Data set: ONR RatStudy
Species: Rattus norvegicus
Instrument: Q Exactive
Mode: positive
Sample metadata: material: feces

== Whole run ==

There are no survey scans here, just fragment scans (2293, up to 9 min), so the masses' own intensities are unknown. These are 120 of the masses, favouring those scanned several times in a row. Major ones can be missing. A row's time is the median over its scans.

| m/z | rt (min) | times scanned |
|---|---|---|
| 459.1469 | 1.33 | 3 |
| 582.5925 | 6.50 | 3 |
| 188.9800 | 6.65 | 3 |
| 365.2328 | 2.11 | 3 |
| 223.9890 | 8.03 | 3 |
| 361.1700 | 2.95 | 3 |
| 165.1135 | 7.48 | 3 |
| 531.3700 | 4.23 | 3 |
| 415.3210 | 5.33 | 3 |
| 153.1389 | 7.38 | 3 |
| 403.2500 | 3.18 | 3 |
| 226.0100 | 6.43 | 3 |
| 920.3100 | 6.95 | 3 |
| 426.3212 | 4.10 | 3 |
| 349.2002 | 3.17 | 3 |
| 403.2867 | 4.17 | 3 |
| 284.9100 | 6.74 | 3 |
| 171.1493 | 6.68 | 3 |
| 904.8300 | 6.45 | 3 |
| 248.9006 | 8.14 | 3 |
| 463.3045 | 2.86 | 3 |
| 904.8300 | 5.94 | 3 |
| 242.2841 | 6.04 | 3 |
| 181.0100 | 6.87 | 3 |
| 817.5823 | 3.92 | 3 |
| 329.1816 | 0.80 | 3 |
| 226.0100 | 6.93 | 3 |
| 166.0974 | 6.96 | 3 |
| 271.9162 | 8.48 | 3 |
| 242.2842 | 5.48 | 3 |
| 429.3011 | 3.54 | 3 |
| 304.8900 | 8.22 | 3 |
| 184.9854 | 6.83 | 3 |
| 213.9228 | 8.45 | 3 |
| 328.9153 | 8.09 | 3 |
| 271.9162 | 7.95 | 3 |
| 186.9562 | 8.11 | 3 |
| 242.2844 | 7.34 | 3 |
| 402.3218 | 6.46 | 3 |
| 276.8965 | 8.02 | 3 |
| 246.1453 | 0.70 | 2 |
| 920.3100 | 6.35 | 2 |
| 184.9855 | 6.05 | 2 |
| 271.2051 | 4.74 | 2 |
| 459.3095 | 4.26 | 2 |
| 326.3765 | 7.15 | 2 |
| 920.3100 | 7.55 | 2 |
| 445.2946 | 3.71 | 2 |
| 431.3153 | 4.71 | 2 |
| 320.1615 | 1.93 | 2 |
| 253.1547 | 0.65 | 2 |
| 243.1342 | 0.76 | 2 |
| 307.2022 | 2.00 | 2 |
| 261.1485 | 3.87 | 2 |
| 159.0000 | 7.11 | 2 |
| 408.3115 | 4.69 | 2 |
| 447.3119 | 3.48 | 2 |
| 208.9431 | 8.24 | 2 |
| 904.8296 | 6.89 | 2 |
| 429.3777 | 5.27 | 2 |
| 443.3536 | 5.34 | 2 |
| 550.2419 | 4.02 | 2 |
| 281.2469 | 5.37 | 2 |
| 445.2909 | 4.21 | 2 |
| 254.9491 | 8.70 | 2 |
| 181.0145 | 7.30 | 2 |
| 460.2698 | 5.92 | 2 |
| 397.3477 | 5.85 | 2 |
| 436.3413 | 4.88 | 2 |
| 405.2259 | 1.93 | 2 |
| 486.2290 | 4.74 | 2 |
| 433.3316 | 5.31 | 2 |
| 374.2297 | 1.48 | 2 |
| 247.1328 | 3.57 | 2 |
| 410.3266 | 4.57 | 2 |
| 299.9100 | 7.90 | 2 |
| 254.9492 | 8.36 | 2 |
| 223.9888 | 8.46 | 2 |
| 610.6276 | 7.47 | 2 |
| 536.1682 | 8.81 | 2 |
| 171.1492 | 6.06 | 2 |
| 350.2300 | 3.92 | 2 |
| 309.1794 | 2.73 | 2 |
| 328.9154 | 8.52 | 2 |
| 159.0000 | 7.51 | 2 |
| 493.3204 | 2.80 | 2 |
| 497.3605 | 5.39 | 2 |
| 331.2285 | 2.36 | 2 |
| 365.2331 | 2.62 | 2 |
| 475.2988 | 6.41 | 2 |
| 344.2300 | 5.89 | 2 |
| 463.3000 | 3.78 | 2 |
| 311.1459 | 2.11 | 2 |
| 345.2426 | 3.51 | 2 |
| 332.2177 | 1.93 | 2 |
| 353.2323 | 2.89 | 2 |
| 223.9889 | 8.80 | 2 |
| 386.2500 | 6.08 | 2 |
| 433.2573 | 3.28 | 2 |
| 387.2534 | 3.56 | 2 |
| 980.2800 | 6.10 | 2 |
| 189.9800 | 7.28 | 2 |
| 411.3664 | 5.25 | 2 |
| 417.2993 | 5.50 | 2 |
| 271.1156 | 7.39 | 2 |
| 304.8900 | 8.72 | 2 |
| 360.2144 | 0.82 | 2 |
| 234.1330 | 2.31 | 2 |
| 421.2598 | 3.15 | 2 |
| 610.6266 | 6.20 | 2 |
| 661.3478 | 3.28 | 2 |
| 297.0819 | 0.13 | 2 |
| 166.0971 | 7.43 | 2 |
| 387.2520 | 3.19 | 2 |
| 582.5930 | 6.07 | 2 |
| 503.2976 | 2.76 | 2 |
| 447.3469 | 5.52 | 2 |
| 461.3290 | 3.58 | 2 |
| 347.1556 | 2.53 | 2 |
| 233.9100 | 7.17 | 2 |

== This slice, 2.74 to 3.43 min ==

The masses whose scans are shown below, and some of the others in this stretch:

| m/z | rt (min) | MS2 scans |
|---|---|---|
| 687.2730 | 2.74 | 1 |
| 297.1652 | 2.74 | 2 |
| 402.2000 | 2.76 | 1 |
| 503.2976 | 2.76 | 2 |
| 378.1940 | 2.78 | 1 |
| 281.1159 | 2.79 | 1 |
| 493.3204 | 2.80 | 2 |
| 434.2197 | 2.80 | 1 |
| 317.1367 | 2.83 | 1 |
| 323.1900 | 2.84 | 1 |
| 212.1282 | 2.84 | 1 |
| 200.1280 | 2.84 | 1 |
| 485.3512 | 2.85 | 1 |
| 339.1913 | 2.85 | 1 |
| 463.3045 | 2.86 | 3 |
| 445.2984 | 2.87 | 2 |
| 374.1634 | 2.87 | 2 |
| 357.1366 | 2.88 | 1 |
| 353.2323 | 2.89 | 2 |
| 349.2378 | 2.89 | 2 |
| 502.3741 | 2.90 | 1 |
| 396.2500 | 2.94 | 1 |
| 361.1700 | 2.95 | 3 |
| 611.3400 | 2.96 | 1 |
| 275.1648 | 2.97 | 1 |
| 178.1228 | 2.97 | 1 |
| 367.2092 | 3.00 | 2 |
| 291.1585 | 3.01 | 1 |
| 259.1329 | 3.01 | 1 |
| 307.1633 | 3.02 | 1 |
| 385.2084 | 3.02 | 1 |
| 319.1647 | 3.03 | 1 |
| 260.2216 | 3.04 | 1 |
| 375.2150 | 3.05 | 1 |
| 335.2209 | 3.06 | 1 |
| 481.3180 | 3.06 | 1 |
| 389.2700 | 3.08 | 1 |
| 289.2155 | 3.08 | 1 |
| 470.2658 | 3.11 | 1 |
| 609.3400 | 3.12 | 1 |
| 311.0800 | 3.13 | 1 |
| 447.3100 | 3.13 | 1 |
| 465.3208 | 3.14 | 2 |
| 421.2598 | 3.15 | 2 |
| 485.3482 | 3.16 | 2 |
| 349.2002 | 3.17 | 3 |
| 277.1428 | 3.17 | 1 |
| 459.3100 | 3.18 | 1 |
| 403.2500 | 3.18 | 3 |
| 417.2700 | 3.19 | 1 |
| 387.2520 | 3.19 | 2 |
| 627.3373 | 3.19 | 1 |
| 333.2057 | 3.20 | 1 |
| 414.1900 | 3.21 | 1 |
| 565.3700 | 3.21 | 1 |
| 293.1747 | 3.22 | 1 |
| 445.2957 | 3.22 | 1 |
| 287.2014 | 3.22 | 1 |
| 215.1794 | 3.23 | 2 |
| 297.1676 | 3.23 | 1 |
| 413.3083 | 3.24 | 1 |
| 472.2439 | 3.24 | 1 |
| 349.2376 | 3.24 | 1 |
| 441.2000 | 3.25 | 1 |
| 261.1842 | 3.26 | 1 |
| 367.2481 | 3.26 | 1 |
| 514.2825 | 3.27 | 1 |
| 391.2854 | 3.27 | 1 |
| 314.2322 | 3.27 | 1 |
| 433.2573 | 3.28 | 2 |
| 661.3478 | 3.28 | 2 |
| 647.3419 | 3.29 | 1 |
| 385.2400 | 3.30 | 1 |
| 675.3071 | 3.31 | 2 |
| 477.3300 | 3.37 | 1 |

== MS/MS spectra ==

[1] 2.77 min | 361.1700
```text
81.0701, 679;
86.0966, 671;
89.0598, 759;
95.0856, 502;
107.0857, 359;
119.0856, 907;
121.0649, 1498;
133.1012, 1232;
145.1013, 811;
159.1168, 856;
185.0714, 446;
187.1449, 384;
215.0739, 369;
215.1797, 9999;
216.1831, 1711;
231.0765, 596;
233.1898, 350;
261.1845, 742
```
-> Fragments with one fitting formula: 159.1168 C12H15+, 145.1013 C11H13+, 133.1012 C10H13+, 119.0856 C9H11+, 89.0598 C4H9O2+.

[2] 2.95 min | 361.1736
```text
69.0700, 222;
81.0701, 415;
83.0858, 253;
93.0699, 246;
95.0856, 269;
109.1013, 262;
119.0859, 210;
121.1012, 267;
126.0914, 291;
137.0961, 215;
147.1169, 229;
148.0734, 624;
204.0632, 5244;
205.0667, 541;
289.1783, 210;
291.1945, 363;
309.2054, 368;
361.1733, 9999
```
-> Fragments with one fitting formula: 109.1013 C8H13+, 95.0856 C7H11+, 81.0701 C6H9+.

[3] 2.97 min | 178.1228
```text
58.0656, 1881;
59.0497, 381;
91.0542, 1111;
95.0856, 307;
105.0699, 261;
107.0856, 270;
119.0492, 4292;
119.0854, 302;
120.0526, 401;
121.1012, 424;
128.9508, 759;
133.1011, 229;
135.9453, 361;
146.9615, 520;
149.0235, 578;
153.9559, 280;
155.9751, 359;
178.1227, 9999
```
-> Losses from the precursor: C3H9N to 119.0492. Tentatively trimethyl(phenacyl)azanium, C[N+](C)(C)CC(=O)c1ccccc1 (C11H16NO, [M]+).
Chance of each structure for C11H16NO [M]+:
  trimethyl(phenacyl)azanium, C[N+](C)(C)CC(=O)c1ccccc1 (0.60)
  something else (0.40)

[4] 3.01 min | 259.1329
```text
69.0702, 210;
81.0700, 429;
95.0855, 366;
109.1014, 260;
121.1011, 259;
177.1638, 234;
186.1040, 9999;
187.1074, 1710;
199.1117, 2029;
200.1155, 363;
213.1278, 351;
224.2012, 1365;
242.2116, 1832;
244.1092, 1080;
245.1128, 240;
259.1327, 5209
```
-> Tentative composition C16H19O3+.

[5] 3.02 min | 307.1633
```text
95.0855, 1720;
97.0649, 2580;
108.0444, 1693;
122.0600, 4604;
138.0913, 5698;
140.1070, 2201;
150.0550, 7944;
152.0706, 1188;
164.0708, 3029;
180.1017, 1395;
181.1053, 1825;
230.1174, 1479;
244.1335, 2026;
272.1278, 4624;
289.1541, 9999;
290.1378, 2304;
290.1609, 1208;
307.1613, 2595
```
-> The ion is C16H23N2O4+.

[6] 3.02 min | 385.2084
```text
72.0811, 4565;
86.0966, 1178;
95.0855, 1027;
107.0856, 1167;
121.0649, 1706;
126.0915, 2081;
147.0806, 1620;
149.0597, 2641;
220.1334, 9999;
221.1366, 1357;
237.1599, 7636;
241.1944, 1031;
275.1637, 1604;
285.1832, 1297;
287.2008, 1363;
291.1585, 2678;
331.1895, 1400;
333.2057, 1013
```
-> Fragments with one fitting formula: 107.0856 C8H11+, 95.0855 C7H11+, 86.0966 C5H12N+, 72.0811 C4H10N+.

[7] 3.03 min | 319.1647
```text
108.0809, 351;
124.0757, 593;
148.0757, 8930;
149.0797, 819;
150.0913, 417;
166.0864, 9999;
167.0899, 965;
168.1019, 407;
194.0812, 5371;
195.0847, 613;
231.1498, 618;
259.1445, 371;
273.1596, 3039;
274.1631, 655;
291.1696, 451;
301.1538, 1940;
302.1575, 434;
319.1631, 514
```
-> Ion C17H23N2O4+, likely [M+H]+ of C17H22N2O4; structure open.

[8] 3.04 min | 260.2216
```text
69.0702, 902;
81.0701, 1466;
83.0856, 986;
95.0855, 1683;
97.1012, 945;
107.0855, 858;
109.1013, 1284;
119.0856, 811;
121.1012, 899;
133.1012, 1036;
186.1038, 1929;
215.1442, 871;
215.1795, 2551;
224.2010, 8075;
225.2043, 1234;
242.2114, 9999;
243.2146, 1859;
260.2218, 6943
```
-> Ion C14H30NO3+, likely [M+H]+ of C14H29NO3; structure open.

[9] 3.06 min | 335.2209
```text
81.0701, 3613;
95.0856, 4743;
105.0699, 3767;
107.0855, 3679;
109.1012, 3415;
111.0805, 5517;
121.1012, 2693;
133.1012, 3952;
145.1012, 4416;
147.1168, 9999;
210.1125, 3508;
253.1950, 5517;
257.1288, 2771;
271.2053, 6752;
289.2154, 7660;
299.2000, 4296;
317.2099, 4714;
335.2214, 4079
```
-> The ion is C20H31O4+.

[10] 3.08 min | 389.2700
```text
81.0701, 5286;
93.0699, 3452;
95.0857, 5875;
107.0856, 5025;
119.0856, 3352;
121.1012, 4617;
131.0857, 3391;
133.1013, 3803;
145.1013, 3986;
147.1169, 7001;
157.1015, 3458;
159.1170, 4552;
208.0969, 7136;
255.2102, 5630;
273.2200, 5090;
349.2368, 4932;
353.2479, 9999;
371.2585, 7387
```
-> The ion is C24H37O4+. Likely class: Steroids and steroid derivatives.

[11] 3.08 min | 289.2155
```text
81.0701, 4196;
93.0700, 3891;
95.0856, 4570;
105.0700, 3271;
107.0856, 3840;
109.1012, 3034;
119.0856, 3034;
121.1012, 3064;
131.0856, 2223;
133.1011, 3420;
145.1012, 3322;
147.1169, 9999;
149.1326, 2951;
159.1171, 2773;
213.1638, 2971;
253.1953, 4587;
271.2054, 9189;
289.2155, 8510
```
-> The ion is C19H29O2+.

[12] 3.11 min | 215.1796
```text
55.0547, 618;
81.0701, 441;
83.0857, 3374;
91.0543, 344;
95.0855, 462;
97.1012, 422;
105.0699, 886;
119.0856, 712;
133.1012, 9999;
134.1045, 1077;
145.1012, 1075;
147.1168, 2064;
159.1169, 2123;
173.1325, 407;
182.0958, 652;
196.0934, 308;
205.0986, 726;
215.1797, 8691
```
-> The ion is C16H23+.

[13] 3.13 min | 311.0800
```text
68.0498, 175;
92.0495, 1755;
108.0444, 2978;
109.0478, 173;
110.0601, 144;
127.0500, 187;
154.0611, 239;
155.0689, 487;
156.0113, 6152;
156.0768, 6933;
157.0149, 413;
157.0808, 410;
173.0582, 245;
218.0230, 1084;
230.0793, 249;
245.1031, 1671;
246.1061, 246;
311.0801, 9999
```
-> Sulfadimethoxine, C12H14N4O4S, [M+H]+, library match (level 2). SMILES COc1cc(NS(=O)(=O)c2ccc(N)cc2)nc(OC)n1 The spectrum does not separate it from Sulfadoxine (COc1ncnc(NS(=O)(=O)c2ccc(N)cc2)c1OC).

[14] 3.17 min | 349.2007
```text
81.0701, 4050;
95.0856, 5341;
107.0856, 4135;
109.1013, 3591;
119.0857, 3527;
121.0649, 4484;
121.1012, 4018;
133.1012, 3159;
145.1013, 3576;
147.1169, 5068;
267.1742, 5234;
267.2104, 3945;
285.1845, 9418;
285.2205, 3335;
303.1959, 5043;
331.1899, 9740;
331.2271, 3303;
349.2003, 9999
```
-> The ion is C20H29O5+.

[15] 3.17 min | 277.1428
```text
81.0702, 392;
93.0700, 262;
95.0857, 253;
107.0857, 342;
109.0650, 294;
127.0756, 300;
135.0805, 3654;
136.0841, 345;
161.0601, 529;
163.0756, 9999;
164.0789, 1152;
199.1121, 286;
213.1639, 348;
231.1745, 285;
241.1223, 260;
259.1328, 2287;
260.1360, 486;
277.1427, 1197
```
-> The ion is C16H21O4+.

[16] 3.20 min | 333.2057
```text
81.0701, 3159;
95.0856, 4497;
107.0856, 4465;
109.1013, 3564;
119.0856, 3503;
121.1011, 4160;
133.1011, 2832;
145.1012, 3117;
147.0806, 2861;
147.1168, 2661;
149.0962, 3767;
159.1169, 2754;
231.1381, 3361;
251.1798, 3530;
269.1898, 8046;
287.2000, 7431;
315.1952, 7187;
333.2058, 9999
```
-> The ion is C20H29O4+.

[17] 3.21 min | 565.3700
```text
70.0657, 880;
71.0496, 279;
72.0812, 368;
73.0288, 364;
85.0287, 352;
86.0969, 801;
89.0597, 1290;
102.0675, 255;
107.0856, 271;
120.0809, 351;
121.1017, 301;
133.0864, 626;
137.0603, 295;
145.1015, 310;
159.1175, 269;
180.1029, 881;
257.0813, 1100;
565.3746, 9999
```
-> Fragments with one fitting formula: 89.0597 C4H9O2+, 86.0969 C5H12N+, 73.0288 C3H5O2+, 72.0812 C4H10N+, 70.0657 C4H8N+. Commonly read as 89.0597 (polyethylene glycol unit), 86.0969 (leucine or isoleucine immonium), 70.0657 (proline immonium), though other structures fit.

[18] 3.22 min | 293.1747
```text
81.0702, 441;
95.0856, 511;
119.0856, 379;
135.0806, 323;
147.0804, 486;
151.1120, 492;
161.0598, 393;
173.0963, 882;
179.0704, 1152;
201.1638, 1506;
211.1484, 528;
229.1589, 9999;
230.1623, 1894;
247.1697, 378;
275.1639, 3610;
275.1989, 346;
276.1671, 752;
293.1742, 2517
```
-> Tentative composition C17H25O4+.

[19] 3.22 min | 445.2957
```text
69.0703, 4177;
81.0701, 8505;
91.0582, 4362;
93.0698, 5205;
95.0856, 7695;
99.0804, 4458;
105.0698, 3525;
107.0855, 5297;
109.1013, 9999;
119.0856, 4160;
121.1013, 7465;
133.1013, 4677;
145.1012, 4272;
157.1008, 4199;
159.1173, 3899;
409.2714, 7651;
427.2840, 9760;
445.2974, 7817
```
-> The ion is C27H41O5+.

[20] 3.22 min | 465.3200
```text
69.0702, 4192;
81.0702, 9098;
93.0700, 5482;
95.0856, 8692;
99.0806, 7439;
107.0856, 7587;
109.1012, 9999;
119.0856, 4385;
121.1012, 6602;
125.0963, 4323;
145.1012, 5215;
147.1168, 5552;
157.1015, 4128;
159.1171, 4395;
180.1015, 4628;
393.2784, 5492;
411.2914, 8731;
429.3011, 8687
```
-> Level 4: C27H45O6+.

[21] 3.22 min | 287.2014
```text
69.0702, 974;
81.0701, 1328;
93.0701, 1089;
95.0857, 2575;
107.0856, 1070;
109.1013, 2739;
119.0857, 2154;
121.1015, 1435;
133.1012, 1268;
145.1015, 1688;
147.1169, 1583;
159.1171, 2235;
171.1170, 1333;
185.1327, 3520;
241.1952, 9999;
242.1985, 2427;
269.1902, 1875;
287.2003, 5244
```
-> The ion is C19H27O2+.

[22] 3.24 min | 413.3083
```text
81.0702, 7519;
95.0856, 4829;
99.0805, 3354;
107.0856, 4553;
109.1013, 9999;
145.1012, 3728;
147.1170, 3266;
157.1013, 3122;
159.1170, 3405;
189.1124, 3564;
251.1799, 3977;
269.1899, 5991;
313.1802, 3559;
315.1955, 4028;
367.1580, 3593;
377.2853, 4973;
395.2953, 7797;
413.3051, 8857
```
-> The ion is C27H41O3+.
Chance of each structure:
  Calcipotriol, C=C1C(=CC=C2CCCC3(C)C2CCC3C(C)C=CC(O)C2CC2)CC(O)CC1O as [M+H]+ (0.11)
  CC(C)(O)CCC(O)C(C)(O)C1CCC2=C3C=CC4CC(O)C(O)CC4(C)C3CCC21C as [M+H-2H2O]+ (0.05)
  CC(C)(O)CC=CC(C)(O)C1CCC2(O)C3=CCC4CC(O)C(O)CC4(C)C3CCC12C as [M+H-2H2O]+ (0.04)
  something else (0.80)

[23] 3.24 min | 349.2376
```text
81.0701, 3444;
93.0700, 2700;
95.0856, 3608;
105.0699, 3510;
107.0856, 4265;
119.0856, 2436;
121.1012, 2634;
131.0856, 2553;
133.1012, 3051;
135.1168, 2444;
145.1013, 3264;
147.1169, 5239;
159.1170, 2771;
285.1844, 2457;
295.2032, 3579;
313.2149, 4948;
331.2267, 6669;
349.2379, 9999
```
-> The ion is C21H33O4+.

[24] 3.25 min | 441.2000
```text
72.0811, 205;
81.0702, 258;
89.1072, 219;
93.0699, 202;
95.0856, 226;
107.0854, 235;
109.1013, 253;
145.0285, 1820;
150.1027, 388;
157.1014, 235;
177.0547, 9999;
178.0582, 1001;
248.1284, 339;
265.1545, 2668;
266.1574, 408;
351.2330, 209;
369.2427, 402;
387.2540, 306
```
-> C24H28N2O6, [M+H]+: Diferuloyl putrescine or an isomer (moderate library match). COc1cc(C=CC(=O)NCCCCNC(=O)C=Cc2ccc(O)c(OC)c2)ccc1O

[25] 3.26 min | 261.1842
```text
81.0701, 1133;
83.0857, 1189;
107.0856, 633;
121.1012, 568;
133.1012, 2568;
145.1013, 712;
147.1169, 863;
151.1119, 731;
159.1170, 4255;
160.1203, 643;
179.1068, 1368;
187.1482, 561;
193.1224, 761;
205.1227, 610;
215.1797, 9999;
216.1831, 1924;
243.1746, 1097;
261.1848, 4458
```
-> The ion is C17H25O2+.

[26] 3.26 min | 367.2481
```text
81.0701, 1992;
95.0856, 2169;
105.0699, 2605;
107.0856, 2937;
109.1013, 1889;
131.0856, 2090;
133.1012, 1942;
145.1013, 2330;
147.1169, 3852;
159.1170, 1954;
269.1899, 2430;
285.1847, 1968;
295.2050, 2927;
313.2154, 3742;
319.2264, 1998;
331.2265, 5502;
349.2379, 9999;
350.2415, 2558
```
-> Ion C21H35O5+, likely [M+H]+ of C21H34O5; structure open. Likely class: Steroids and steroid derivatives.
Chance of each structure for C21H34O5 [M+H]+:
  Cortolone, CC12CCC(O)CC1CCC1C2C(=O)CC2(C)C1CCC2(O)C(O)CO (0.36)
  CC12CC(=O)C3C(CCC4C(O)C(O)CCC43C)C1CCC2C(O)CO (in silico) (0.03)
  something else (0.61)

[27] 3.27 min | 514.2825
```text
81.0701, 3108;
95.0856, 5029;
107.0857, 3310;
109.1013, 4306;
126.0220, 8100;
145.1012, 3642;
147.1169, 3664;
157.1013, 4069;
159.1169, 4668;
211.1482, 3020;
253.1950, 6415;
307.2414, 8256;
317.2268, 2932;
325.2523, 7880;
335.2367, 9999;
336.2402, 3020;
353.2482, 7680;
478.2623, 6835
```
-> Ion C26H44NO7S+, likely [M+H]+ of C26H43NO7S; structure open.
Chance of each structure for C26H43NO7S [M+H]+:
  CC(=CCC(=O)NCCS(=O)(=O)O)C1CCC2C3C(O)C(O)C4CC(O)CCC4(C)C3CCC12C (in silico) (0.20)
  CC(C=CC(=O)NCCS(=O)(=O)O)C1CCC2C3C(O)CC4CC(O)CCC4(C)C3CC(O)C12C (in silico) (0.03)
  something else (0.77)

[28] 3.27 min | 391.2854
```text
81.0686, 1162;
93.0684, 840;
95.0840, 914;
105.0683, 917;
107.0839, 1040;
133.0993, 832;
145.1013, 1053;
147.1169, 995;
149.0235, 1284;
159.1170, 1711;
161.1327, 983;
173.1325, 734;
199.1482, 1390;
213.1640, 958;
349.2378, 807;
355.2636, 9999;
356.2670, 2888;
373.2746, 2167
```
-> The ion is C24H39O4+.

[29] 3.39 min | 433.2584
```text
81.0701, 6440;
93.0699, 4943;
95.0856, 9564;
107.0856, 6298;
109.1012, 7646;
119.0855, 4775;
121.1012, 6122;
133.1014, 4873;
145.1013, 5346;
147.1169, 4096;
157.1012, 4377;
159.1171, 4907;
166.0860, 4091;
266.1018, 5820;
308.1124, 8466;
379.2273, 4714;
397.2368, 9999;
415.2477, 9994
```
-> Tentative composition C25H37O6+.

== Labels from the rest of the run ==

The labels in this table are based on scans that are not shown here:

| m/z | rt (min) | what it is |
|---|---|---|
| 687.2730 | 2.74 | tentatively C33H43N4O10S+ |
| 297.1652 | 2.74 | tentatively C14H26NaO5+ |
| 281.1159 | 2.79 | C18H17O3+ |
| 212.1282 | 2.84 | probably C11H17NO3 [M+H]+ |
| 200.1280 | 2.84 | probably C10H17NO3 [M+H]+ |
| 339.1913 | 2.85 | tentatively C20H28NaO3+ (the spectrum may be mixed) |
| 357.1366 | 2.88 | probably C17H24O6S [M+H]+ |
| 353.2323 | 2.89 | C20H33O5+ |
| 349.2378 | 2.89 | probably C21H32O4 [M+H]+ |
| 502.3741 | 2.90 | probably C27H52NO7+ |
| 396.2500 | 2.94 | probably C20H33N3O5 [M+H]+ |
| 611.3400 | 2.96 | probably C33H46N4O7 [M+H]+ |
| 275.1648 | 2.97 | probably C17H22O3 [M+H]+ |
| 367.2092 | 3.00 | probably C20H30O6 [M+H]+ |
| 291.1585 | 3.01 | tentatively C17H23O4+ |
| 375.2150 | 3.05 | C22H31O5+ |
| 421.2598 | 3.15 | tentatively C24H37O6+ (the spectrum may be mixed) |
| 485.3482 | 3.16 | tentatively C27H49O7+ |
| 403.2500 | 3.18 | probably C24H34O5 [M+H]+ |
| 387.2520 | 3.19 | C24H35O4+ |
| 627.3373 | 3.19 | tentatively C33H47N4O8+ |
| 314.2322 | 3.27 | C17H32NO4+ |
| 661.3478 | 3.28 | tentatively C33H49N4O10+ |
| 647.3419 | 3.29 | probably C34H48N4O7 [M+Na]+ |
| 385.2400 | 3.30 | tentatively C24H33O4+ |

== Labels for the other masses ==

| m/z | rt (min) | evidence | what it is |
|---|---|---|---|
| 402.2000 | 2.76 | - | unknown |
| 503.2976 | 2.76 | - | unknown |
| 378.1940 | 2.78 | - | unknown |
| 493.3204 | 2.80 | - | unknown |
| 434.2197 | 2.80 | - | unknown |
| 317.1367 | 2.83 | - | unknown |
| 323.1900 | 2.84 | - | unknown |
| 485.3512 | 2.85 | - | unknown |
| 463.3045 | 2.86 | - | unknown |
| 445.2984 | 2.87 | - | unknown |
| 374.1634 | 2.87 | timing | probably [M+NH4]+ of the molecule that gives 357.1366 (C17H24O6S) |
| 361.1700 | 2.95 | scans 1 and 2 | unknown |
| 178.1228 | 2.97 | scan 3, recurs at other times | tentatively trimethyl(phenacyl)azanium, C11H16NO [M]+ (perhaps background, or a peak's tail) |
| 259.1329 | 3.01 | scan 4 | tentatively C16H19O3+ |
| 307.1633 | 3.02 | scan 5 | C16H23N2O4+ |
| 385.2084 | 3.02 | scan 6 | unknown |
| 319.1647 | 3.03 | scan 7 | probably C17H22N2O4 [M+H]+ |
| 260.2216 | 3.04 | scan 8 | probably C14H29NO3 [M+H]+ |
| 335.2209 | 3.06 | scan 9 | C20H31O4+ |
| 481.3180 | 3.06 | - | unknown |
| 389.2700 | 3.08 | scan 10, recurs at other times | C24H37O4+ (perhaps background, or a peak's tail) |
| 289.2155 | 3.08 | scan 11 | C19H29O2+ |
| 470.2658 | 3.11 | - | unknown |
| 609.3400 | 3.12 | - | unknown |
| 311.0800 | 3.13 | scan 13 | putatively Sulfadimethoxine or an isomer, C12H14N4O4S [M+H]+, often an added standard |
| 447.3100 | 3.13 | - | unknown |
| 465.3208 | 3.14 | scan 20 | C27H45O6+ |
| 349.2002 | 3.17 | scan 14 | C20H29O5+ |
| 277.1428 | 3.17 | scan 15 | C16H21O4+ |
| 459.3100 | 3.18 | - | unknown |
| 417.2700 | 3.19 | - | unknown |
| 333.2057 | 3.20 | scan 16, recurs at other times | C20H29O4+ (perhaps background, or a peak's tail) |
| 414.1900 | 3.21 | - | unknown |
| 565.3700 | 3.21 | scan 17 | unknown |
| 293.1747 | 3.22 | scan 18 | tentatively C17H25O4+ |
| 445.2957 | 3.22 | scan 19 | C27H41O5+ |
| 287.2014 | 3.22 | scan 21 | C19H27O2+ |
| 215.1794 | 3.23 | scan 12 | C16H23+ |
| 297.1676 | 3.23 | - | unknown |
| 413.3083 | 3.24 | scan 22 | C27H41O3+ |
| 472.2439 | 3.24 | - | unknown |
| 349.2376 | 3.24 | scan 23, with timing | probably [M+H-H2O]+ of the molecule that gives 367.2481 (C21H34O5) |
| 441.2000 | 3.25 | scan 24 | tentatively Diferuloyl putrescine or an isomer, C24H28N2O6 [M+H]+ |
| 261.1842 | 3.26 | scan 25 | C17H25O2+ |
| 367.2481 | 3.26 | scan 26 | probably C21H34O5 [M+H]+ |
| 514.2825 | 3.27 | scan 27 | probably C26H43NO7S [M+H]+ |
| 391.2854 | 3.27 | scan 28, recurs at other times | C24H39O4+ (perhaps background, or a peak's tail) |
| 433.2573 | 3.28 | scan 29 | tentatively C25H37O6+ |
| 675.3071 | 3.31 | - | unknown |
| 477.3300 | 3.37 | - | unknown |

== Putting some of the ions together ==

- At 2.88 min, 2 masses probably come from one molecule, C17H24O6S: 357.1366 [M+H]+ and 374.1634 [M+NH4]+.
- At 3.26 min, 2 masses probably come from one molecule, C21H34O5: 367.2481 [M+H]+ and 349.2376 [M+H-H2O]+.